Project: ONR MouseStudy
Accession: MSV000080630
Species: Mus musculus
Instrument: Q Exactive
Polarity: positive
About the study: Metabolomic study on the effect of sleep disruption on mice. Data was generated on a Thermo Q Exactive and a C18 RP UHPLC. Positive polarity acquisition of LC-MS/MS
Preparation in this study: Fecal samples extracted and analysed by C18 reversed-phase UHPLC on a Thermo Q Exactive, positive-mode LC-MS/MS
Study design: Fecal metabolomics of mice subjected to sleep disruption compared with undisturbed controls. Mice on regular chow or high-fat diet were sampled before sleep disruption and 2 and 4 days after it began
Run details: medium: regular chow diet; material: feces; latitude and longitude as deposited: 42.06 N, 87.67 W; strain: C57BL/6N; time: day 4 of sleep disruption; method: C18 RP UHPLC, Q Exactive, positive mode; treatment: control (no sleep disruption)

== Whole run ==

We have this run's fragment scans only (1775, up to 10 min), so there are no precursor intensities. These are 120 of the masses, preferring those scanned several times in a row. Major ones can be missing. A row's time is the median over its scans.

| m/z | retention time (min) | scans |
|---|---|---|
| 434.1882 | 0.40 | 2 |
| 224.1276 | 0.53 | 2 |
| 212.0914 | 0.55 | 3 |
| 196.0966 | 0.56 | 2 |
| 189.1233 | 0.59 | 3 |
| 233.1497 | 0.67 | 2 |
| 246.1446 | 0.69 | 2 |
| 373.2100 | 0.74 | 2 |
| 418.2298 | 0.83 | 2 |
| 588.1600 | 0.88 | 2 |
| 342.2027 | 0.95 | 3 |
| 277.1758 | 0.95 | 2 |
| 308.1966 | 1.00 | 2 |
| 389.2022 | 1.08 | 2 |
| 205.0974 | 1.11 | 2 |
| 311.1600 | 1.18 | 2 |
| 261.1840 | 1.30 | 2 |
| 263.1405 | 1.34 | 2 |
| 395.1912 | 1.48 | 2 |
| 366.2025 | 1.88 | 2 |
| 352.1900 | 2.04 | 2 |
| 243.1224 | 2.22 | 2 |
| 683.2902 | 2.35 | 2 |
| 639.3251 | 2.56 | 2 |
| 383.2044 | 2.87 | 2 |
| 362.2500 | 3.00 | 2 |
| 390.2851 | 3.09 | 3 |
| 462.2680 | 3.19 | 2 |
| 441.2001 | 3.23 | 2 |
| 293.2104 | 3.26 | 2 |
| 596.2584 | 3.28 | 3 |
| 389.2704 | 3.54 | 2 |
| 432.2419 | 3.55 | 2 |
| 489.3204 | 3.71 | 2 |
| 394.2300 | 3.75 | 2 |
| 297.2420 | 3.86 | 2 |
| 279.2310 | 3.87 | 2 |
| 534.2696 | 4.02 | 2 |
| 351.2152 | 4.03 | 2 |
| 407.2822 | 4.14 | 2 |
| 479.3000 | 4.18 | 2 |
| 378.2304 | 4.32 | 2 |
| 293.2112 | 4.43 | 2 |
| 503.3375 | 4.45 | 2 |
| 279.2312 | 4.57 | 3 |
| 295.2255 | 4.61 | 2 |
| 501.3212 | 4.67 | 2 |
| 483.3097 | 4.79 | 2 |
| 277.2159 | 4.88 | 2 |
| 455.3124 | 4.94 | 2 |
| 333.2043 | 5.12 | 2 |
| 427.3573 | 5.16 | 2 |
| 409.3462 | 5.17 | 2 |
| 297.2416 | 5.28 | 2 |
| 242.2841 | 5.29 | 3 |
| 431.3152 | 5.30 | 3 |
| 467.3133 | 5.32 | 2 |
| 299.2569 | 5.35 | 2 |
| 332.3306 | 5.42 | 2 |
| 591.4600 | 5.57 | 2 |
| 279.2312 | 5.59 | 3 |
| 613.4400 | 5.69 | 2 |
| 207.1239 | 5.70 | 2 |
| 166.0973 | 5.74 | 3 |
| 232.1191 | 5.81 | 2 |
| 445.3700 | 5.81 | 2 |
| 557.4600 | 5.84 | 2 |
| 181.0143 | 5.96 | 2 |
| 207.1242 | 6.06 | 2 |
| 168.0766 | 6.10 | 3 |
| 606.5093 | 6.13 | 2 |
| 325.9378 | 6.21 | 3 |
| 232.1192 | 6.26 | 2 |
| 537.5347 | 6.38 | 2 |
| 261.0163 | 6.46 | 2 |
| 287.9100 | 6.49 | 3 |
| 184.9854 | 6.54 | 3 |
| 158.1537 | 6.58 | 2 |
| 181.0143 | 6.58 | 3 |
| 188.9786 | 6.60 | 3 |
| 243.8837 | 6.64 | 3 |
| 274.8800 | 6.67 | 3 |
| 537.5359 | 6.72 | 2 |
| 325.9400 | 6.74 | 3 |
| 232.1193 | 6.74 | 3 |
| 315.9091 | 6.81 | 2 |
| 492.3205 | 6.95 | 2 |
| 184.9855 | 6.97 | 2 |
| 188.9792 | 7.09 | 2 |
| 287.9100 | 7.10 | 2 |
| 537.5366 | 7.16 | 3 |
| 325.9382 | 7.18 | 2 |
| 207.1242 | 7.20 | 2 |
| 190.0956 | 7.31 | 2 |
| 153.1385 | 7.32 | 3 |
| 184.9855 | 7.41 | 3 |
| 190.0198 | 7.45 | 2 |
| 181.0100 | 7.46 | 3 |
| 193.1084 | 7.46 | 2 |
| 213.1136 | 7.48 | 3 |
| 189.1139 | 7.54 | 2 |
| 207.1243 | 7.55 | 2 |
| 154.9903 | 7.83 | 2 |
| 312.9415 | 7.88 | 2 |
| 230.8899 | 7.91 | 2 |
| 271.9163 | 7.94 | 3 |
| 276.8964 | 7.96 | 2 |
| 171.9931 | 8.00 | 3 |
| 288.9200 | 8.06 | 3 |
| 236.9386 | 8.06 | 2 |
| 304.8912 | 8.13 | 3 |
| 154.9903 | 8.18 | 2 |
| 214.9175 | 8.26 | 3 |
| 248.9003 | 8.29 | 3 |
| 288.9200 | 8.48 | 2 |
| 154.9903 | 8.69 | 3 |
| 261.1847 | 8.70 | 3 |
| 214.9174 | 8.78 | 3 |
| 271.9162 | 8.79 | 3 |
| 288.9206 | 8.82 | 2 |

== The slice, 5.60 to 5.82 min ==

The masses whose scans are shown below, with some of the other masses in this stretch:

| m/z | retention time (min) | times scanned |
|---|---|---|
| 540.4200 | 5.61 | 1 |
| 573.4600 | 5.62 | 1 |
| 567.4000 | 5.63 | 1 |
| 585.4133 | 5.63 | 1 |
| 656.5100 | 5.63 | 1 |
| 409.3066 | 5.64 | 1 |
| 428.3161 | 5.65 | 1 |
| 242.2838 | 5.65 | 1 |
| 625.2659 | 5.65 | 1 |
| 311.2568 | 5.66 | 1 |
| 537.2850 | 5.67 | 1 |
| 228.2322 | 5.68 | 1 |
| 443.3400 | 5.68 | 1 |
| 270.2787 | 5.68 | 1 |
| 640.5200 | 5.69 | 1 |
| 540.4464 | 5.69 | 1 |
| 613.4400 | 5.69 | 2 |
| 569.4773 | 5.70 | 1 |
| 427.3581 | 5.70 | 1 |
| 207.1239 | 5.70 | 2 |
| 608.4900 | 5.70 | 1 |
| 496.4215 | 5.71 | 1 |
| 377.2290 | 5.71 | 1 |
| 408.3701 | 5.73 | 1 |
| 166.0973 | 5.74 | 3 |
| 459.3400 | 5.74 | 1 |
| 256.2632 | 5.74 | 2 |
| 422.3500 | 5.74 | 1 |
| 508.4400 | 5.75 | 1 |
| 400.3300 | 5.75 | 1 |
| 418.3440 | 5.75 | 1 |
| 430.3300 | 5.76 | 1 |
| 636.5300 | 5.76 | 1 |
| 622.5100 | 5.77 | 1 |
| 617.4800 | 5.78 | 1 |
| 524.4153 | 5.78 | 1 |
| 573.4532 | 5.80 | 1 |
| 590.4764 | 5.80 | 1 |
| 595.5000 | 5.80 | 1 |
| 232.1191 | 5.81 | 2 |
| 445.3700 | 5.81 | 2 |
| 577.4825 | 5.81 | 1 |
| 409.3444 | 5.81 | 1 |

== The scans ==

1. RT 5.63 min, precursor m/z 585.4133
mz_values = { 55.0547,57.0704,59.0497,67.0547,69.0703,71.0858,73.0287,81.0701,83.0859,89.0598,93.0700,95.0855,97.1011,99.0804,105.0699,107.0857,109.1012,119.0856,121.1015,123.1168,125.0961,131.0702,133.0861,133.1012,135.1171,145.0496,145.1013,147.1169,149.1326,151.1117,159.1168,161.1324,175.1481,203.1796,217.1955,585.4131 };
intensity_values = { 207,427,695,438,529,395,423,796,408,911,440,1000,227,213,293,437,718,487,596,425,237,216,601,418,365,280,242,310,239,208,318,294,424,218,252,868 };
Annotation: Ion formula probably C36H57O6+. Another ion of the same compound would help confirm this.
Peak formulas, by exact mass:
585.4131 = precursor
217.1955 = C16H25+
203.1796 = C15H23+
175.1481 = C13H19+
161.1324 = C12H17+
159.1168 = C12H15+
151.1117 = C10H15O+
149.1326 = C11H17+
147.1169 = C11H15+
145.1013 = C11H13+
145.0496 = C6H9O4+
135.1171 = C10H15+
133.1012 = C10H13+
131.0702 = C6H11O3+
125.0961 = C8H13O+
123.1168 = C9H15+
119.0856 = C9H11+
109.1012 = C8H13+
107.0857 = C8H11+
105.0699 = C8H9+
99.0804 = C6H11O+
97.1011 = C7H13+
95.0855 = C7H11+
93.0700 = C7H9+
83.0859 = C6H11+
81.0701 = C6H9+
73.0287 = C3H5O2+
71.0858 = C5H11+
69.0703 = C5H9+
67.0547 = C5H7+
59.0497 = C3H7O+
57.0704 = C4H9+
55.0547 = C4H7+

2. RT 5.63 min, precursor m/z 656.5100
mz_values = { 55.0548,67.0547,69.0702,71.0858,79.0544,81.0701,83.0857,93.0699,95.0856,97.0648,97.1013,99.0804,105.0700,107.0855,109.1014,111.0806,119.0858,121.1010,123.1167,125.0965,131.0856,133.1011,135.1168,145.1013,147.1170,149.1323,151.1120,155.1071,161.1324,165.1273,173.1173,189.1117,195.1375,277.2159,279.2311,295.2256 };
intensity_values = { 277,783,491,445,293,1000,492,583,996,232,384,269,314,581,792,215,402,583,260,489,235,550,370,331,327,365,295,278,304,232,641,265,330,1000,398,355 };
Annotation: Likely formula C37H66O8 ([M+NH4]+, ion C37H70NO8+).
Peak formulas, by exact mass:
295.2256 = C18H31O3+
279.2311 = C18H31O2+
277.2159 = C18H29O2+
195.1375 = C12H19O2+
189.1117 = C9H17O4+
173.1173 = C9H17O3+
165.1273 = C11H17O+
161.1324 = C12H17+
155.1071 = C9H15O2+
151.1120 = C10H15O+
149.1323 = C11H17+
147.1170 = C11H15+
145.1013 = C11H13+
135.1168 = C10H15+
133.1011 = C10H13+
131.0856 = C10H11+
125.0965 = C8H13O+
123.1167 = C9H15+
119.0858 = C9H11+
111.0806 = C7H11O+
109.1014 = C8H13+
107.0855 = C8H11+
105.0700 = C8H9+
99.0804 = C6H11O+
97.1013 = C7H13+
97.0648 = C6H9O+
95.0856 = C7H11+
93.0699 = C7H9+
83.0857 = C6H11+
81.0701 = C6H9+
79.0544 = C6H7+
71.0858 = C5H11+
69.0702 = C5H9+
67.0547 = C5H7+
55.0548 = C4H7+

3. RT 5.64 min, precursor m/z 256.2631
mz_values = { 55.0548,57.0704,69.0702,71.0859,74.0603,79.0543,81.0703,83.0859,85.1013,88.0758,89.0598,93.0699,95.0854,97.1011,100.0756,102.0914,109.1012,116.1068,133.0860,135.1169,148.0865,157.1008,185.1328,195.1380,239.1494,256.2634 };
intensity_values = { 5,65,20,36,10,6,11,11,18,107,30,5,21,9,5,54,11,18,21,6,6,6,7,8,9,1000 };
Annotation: [M+H]+ of C16H33NO; probably Palmitamide, CCCCCCCCCCCCCCCC(N)=O or a near isomer. Likely class: Fatty Acyls.
Peak formulas, by exact mass:
256.2634 = precursor
135.1169 = C10H15+
116.1068 = C6H14NO+
109.1012 = C8H13+
102.0914 = C5H12NO+
100.0756 = C5H10NO+
97.1011 = C7H13+
95.0854 = C7H11+
93.0699 = C7H9+
88.0758 = C4H10NO+
85.1013 = C6H13+
83.0859 = C6H11+
81.0703 = C6H9+
79.0543 = C6H7+
74.0603 = C3H8NO+
71.0859 = C5H11+
69.0702 = C5H9+
57.0704 = C4H9+
55.0548 = C4H7+

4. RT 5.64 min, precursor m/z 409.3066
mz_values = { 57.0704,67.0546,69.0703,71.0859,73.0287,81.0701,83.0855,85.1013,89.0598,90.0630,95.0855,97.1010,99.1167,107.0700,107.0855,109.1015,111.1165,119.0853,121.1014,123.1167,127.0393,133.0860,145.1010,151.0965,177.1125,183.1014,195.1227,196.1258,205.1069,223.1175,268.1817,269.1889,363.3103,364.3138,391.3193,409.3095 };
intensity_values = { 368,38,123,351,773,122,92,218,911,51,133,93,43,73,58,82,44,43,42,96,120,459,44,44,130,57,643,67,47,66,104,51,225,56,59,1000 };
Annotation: Fragments with one fitting formula: 123.1167 C9H15+, 109.1015 C8H13+, 107.0855 C8H11+, 107.0700 C4H11O3+, 97.1010 C7H13+, 95.0855 C7H11+, 89.0598 C4H9O2+, 85.1013 C6H13+, 83.0855 C6H11+, 81.0701 C6H9+, 73.0287 C3H5O2+, 71.0859 C5H11+, 69.0703 C5H9+, 57.0704 C4H9+. Candidate ion formulas, none certain: C21H46O5P+, score 0.08.

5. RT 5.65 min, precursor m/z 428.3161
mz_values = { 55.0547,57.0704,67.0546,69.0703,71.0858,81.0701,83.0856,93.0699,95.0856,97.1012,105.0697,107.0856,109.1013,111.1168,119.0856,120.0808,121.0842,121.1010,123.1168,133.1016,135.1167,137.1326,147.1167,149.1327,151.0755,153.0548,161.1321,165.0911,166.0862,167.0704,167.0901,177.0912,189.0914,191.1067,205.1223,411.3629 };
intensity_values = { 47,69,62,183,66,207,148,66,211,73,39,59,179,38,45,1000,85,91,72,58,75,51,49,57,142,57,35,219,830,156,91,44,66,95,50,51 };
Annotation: Likely formula C27H41NO3 ([M+H]+, ion C27H42NO3+). A better scan would help confirm this.
Peak formulas, by exact mass:
205.1223 = C13H17O2+
191.1067 = C12H15O2+
189.0914 = C12H13O2+
177.0912 = C11H13O2+
167.0704 = C9H11O3+
166.0862 = C9H12NO2+
165.0911 = C10H13O2+
153.0548 = C8H9O3+
151.0755 = C9H11O2+
149.1327 = C11H17+
147.1167 = C11H15+
137.1326 = C10H17+
135.1167 = C10H15+
133.1016 = C10H13+
123.1168 = C9H15+
120.0808 = C8H10N+
119.0856 = C9H11+
109.1013 = C8H13+
107.0856 = C8H11+
97.1012 = C7H13+
95.0856 = C7H11+
93.0699 = C7H9+
83.0856 = C6H11+
81.0701 = C6H9+
71.0858 = C5H11+
69.0703 = C5H9+
67.0546 = C5H7+
57.0704 = C4H9+
55.0547 = C4H7+

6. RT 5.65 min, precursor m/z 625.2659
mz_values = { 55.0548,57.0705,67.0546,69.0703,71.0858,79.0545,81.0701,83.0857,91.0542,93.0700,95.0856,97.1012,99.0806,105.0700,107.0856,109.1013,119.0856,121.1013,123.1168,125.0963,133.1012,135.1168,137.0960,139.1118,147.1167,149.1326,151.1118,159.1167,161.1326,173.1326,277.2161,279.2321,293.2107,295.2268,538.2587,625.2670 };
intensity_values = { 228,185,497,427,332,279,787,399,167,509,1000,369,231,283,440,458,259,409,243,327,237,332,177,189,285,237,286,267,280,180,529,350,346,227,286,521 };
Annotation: Fragments with one fitting formula: 173.1326 C13H17+, 161.1326 C12H17+, 159.1167 C12H15+, 149.1326 C11H17+, 147.1167 C11H15+, 135.1168 C10H15+, 133.1012 C10H13+, 123.1168 C9H15+, 119.0856 C9H11+, 109.1013 C8H13+, 107.0856 C8H11+, 105.0700 C8H9+, 97.1012 C7H13+, 95.0856 C7H11+, 93.0700 C7H9+, 91.0542 C7H7+, 83.0857 C6H11+, 81.0701 C6H9+, 79.0545 C6H7+, 71.0858 C5H11+, 69.0703 C5H9+, 67.0546 C5H7+, 57.0705 C4H9+, 55.0548 C4H7+. Candidate ion formulas, none certain: C27H45O16+, score 0.16; C34H41O11+, score 0.13.

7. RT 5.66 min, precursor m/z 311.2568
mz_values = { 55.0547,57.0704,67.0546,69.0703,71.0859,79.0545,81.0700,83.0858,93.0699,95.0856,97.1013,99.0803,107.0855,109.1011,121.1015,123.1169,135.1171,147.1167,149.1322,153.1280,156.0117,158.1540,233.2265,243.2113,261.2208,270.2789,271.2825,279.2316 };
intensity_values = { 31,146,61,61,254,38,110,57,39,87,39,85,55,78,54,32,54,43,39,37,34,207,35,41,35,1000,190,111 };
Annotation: Composition C19H35O3+; not identified further. Much of the strong signal is not assigned to this ion.

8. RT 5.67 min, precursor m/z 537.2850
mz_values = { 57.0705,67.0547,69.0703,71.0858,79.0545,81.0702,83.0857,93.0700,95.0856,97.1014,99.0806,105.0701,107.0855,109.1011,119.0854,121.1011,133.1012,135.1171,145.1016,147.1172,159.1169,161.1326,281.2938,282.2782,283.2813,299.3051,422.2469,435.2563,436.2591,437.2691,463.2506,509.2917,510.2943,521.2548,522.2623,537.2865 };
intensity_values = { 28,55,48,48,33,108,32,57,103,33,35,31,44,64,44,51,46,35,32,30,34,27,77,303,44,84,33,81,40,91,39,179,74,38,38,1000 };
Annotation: Likely formula C33H36N4O3 ([M+H]+, ion C33H37N4O3+).
Peak formulas, by exact mass:
537.2865 = precursor
521.2548 = C32H33N4O3+ (loss of CH4)
509.2917 = C32H37N4O2+ (loss of CO)
463.2506 = C30H31N4O+ (loss of C3H6O2)
437.2691 = C29H33N4+
435.2563 = C29H31N4+
161.1326 = C12H17+
159.1169 = C12H15+
147.1172 = C11H15+
145.1016 = C11H13+
135.1171 = C10H15+
133.1012 = C10H13+
119.0854 = C9H11+
109.1011 = C8H13+
107.0855 = C8H11+
105.0701 = C8H9+
99.0806 = C6H11O+
97.1014 = C7H13+
95.0856 = C7H11+
93.0700 = C7H9+
83.0857 = C6H11+
81.0702 = C6H9+
79.0545 = C6H7+
71.0858 = C5H11+
69.0703 = C5H9+
67.0547 = C5H7+
57.0705 = C4H9+

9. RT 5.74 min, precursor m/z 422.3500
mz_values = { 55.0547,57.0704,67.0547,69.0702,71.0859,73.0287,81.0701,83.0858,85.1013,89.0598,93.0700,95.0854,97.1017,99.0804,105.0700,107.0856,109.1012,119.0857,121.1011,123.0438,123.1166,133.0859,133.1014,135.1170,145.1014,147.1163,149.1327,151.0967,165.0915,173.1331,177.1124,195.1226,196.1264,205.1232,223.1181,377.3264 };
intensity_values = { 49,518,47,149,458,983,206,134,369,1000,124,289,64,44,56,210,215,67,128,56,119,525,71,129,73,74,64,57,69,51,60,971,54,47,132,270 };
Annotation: Likely formula C22H44O6 ([M+NH4]+, ion C22H48NO6+).
Peak formulas, by exact mass:
377.3264 = C21H45O5+ (loss of CH3NO)
223.1181 = C9H19O6+
205.1232 = C13H17O2+
195.1226 = C8H19O5+
173.1331 = C13H17+
165.0915 = C10H13O2+
151.0967 = C6H15O4+
149.1327 = C11H17+
147.1163 = C11H15+
145.1014 = C11H13+
135.1170 = C10H15+
133.1014 = C10H13+
123.1166 = C9H15+
123.0438 = C7H7O2+
119.0857 = C9H11+
109.1012 = C8H13+
107.0856 = C8H11+
105.0700 = C8H9+
99.0804 = C6H11O+
97.1017 = C7H13+
95.0854 = C7H11+
93.0700 = C7H9+
85.1013 = C6H13+
83.0858 = C6H11+
81.0701 = C6H9+
73.0287 = C3H5O2+
71.0859 = C5H11+
69.0702 = C5H9+
67.0547 = C5H7+
57.0704 = C4H9+
55.0547 = C4H7+
Candidates for C22H44O6 [M+NH4]+, with the chance of each:
CCCCCCCCCCCCCOCCOCCOCCOCCOC=O (in silico): 20%
something else: 80%

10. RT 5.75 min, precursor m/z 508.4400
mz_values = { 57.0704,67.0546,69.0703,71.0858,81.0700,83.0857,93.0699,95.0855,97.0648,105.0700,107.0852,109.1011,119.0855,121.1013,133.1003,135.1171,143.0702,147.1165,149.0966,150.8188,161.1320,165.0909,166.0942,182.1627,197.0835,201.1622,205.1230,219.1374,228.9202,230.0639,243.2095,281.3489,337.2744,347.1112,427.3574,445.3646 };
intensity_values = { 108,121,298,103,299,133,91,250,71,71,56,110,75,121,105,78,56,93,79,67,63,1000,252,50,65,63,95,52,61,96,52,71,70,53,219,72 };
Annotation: Ion formula probably C31H58NO4+.
Peak formulas, by exact mass:
445.3646 = C29H49O3+
427.3574 = C29H47O2+
337.2744 = C21H37O3+
243.2095 = C18H27+
219.1374 = C14H19O2+
205.1230 = C13H17O2+
201.1622 = C15H21+
165.0909 = C10H13O2+
161.1320 = C12H17+
149.0966 = C10H13O+
147.1165 = C11H15+
143.0702 = C7H11O3+
135.1171 = C10H15+
133.1003 = C10H13+
119.0855 = C9H11+
109.1011 = C8H13+
107.0852 = C8H11+
105.0700 = C8H9+
97.0648 = C6H9O+
95.0855 = C7H11+
93.0699 = C7H9+
83.0857 = C6H11+
81.0700 = C6H9+
71.0858 = C5H11+
69.0703 = C5H9+
67.0546 = C5H7+
57.0704 = C4H9+

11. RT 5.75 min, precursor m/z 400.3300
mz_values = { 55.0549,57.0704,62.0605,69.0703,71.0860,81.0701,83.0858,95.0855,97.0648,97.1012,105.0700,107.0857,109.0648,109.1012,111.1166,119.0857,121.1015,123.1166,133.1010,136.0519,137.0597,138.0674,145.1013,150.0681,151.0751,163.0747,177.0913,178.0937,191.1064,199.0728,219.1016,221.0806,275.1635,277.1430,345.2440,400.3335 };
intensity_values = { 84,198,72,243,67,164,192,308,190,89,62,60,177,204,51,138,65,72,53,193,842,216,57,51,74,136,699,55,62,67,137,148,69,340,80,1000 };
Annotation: Fragments with one fitting formula: 145.1013 C11H13+, 133.1010 C10H13+, 123.1166 C9H15+, 119.0857 C9H11+, 111.1166 C8H15+, 109.1012 C8H13+, 107.0857 C8H11+, 105.0700 C8H9+, 97.1012 C7H13+, 95.0855 C7H11+, 83.0858 C6H11+, 81.0701 C6H9+, 71.0860 C5H11+, 69.0703 C5H9+, 62.0605 C2H8NO+, 57.0704 C4H9+, 55.0549 C4H7+.

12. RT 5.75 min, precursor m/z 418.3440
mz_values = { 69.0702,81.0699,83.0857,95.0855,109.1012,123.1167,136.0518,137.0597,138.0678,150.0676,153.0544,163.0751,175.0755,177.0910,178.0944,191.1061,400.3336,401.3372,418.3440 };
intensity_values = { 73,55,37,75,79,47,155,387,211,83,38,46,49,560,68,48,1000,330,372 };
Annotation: Precursor loses H2O to 400.3336. Candidate ion formulas, none certain: C25H44N3O2+, score 0.72. Top candidate: [M+H]+ of C25H43N3O2. If C25H44N3O2+: assigned product ions: 400.3336 C25H42N3O+, 191.1061 C12H15O2+, 177.0910 C11H13O2+, 175.0755 C11H11O2+, 163.0751 C10H11O2+, 137.0597 C8H9O2+, 123.1167 C9H15+, 109.1012 C8H13+, 95.0855 C7H11+, 81.0699 C6H9+, 69.0702 C5H9+.

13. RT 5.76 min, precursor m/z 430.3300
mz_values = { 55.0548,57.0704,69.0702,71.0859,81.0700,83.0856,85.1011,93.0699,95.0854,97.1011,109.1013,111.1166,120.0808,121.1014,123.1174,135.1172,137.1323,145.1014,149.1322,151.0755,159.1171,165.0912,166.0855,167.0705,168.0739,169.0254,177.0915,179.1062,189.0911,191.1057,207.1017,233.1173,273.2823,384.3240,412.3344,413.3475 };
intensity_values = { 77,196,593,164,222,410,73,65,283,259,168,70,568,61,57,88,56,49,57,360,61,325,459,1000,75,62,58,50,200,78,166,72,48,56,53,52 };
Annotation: Tentatively the lipid FA 18:1 amide of phenylalanine (C27H43NO3, [M+H]+).
Peak formulas, by exact mass:
384.3240 = C26H42NO+ (loss of CH2O2)
233.1173 = C14H17O3+
207.1017 = C12H15O3+
191.1057 = C12H15O2+
189.0911 = C12H13O2+
179.1062 = C11H15O2+
177.0915 = C11H13O2+
167.0705 = C9H11O3+
166.0855 = C9H12NO2+
165.0912 = C10H13O2+
159.1171 = C12H15+
151.0755 = C9H11O2+
149.1322 = C11H17+
145.1014 = C11H13+
137.1323 = C10H17+
135.1172 = C10H15+
123.1174 = C9H15+
120.0808 = C8H10N+
111.1166 = C8H15+
109.1013 = C8H13+
97.1011 = C7H13+
95.0854 = C7H11+
93.0699 = C7H9+
85.1011 = C6H13+
83.0856 = C6H11+
81.0700 = C6H9+
71.0859 = C5H11+
69.0702 = C5H9+
57.0704 = C4H9+
55.0548 = C4H7+

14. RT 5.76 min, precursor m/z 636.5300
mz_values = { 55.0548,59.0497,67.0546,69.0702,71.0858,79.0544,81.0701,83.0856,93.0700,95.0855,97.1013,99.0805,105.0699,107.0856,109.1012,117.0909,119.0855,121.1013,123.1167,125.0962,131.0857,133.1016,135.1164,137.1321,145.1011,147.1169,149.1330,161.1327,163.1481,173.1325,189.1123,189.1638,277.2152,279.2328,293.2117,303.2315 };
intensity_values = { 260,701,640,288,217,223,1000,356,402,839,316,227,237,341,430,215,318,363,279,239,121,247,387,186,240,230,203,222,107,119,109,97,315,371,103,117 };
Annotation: Fragments with one fitting formula: 173.1325 C13H17+, 163.1481 C12H19+, 161.1327 C12H17+, 149.1330 C11H17+, 147.1169 C11H15+, 145.1011 C11H13+, 137.1321 C10H17+, 133.1016 C10H13+, 131.0857 C10H11+, 123.1167 C9H15+, 119.0855 C9H11+, 109.1012 C8H13+, 107.0856 C8H11+, 105.0699 C8H9+, 97.1013 C7H13+, 95.0855 C7H11+, 93.0700 C7H9+, 83.0856 C6H11+, 81.0701 C6H9+, 79.0544 C6H7+, 71.0858 C5H11+, 69.0702 C5H9+, 67.0546 C5H7+, 59.0497 C3H7O+, 55.0548 C4H7+. Candidate ion formulas, none certain: C37H70N3O5+, score 0.10.

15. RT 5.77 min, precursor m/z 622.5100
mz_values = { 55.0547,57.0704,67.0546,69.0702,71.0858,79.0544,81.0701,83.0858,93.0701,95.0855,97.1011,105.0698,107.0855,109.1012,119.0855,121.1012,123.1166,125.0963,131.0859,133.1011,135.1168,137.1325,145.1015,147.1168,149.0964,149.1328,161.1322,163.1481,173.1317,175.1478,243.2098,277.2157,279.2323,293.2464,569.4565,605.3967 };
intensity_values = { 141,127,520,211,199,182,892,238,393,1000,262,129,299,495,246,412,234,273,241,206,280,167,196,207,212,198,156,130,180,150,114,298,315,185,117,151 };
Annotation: Ion formula probably C37H68NO6+.
Peak formulas, by exact mass:
569.4565 = C37H61O4+ (loss of 2 H2O + NH3)
293.2464 = C19H33O2+
279.2323 = C18H31O2+
277.2157 = C18H29O2+
243.2098 = C18H27+
175.1478 = C13H19+
173.1317 = C13H17+
163.1481 = C12H19+
161.1322 = C12H17+
149.1328 = C11H17+
149.0964 = C10H13O+
147.1168 = C11H15+
145.1015 = C11H13+
137.1325 = C10H17+
135.1168 = C10H15+
133.1011 = C10H13+
131.0859 = C10H11+
125.0963 = C8H13O+
123.1166 = C9H15+
119.0855 = C9H11+
109.1012 = C8H13+
107.0855 = C8H11+
105.0698 = C8H9+
97.1011 = C7H13+
95.0855 = C7H11+
93.0701 = C7H9+
83.0858 = C6H11+
81.0701 = C6H9+
79.0544 = C6H7+
71.0858 = C5H11+
69.0702 = C5H9+
67.0546 = C5H7+
57.0704 = C4H9+
55.0547 = C4H7+
Candidates for C37H64O6 [M+NH4]+, with the chance of each:
CCCCCC1OC1CC=CCCCCCCCC(=O)OCOC(=O)CCCCCCCC=CCC1OC1CCCCC: 10%
CCCCCCCCCCC(O)C1CCC(C2CCC(C3CCC(CCCCCCCCCC4=CC(C)OC4=O)O3)O2)O1: 4%
Chamuvarinin, CCCCCCC1CCCC(C2CCC(C3CCC(C(O)CCCCCCCCCCCCC4=CC(C)OC4=O)O3)O2)O1: 4%
CCCCCCCCCCC(O)C1CCC(C2CCC(C(O)CCCCCCCCCC=CCC3=CC(C)OC3=O)O2)O1: 4%
CCCCCCCCCCCCC(O)C1CCC(C2CCC(CC=CCCCCCCC(O)CC3=CC(C)OC3=O)O2)O1: 3%
something else: 75%

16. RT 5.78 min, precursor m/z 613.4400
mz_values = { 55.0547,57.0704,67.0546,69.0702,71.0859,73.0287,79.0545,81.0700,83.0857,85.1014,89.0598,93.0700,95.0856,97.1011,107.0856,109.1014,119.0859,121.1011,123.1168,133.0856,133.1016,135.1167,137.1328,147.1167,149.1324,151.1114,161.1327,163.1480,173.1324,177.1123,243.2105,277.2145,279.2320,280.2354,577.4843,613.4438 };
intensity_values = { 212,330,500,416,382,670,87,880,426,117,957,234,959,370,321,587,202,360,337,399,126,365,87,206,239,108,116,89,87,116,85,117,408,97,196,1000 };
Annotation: Likely formula C36H62O6 ([M+Na]+, ion C36H62NaO6+).
Peak formulas, by exact mass:
613.4438 = precursor
279.2320 = C18H31O2+
243.2105 = C18H27+
173.1324 = C13H17+
163.1480 = C12H19+
161.1327 = C12H17+
151.1114 = C10H15O+
149.1324 = C11H17+
147.1167 = C11H15+
137.1328 = C10H17+
135.1167 = C10H15+
133.1016 = C10H13+
123.1168 = C9H15+
119.0859 = C9H11+
109.1014 = C8H13+
107.0856 = C8H11+
97.1011 = C7H13+
95.0856 = C7H11+
93.0700 = C7H9+
85.1014 = C6H13+
83.0857 = C6H11+
81.0700 = C6H9+
79.0545 = C6H7+
73.0287 = C3H5O2+
71.0859 = C5H11+
69.0702 = C5H9+
67.0546 = C5H7+
57.0704 = C4H9+
55.0547 = C4H7+

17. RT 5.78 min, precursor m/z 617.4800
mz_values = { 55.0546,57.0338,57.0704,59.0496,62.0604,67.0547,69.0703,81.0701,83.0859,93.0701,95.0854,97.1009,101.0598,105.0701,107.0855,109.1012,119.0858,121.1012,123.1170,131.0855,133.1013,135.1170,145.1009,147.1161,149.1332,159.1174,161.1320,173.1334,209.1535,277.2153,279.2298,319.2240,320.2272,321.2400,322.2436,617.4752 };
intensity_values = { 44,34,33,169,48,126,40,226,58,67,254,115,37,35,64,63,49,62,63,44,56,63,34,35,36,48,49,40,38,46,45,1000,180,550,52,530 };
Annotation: Fragments with one fitting formula: 135.1170 C10H15+, 133.1013 C10H13+, 123.1170 C9H15+, 109.1012 C8H13+, 107.0855 C8H11+, 97.1009 C7H13+, 95.0854 C7H11+, 93.0701 C7H9+, 83.0859 C6H11+, 81.0701 C6H9+, 67.0547 C5H7+, 59.0496 C3H7O+.

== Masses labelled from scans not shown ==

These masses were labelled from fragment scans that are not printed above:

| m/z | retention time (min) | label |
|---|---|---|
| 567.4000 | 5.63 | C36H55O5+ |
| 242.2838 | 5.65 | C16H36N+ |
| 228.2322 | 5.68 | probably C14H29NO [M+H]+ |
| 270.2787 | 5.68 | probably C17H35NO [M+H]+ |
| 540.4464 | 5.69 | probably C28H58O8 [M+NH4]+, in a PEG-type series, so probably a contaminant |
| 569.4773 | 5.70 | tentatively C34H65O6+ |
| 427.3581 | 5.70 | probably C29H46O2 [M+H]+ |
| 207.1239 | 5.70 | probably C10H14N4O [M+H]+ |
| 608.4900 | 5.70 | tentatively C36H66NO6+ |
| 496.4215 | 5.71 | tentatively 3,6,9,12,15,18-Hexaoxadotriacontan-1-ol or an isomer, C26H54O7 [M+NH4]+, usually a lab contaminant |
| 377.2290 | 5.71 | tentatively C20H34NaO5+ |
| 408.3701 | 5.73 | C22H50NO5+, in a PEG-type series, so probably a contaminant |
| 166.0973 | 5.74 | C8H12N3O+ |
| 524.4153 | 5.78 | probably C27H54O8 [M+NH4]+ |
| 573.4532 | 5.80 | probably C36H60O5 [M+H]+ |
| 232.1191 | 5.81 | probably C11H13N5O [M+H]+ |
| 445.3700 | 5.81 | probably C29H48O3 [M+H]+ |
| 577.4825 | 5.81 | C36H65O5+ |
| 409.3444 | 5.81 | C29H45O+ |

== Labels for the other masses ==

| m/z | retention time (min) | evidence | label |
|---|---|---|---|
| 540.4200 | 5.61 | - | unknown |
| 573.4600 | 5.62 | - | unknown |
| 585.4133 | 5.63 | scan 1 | tentatively C36H57O6+ |
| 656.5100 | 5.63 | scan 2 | probably C37H66O8 [M+NH4]+ |
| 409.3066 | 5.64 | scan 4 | unknown |
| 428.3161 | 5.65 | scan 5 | probably C27H41NO3 [M+H]+ |
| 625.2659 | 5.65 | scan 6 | unknown |
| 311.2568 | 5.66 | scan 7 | probably C19H35O3+ (the spectrum may be mixed) |
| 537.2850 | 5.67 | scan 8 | probably C33H36N4O3 [M+H]+ |
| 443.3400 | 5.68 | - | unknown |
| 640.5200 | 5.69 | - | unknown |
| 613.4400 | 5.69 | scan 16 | probably C36H62O6 [M+Na]+ |
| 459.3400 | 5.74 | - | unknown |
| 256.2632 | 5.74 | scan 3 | likely Palmitamide or an isomer, C16H33NO [M+H]+, usually a lab contaminant |
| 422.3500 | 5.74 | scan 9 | probably C22H44O6 [M+NH4]+ |
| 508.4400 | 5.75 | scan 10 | tentatively C31H58NO4+ |
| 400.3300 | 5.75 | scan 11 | unknown |
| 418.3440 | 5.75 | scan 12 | unknown |
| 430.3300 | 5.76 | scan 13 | tentatively FA 18:1 amide of phenylalanine, C27H43NO3 [M+H]+ |
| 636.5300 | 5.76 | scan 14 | unknown |
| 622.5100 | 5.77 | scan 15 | tentatively C37H68NO6+ |
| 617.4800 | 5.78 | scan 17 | unknown |
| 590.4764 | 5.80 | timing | probably [M+NH4]+ of the molecule that gives 573.4532 (C36H60O5) |
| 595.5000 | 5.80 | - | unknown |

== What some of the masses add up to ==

- At 5.80 min, 2 masses probably come from one molecule, C36H60O5: 573.4532 [M+H]+ and 590.4764 [M+NH4]+.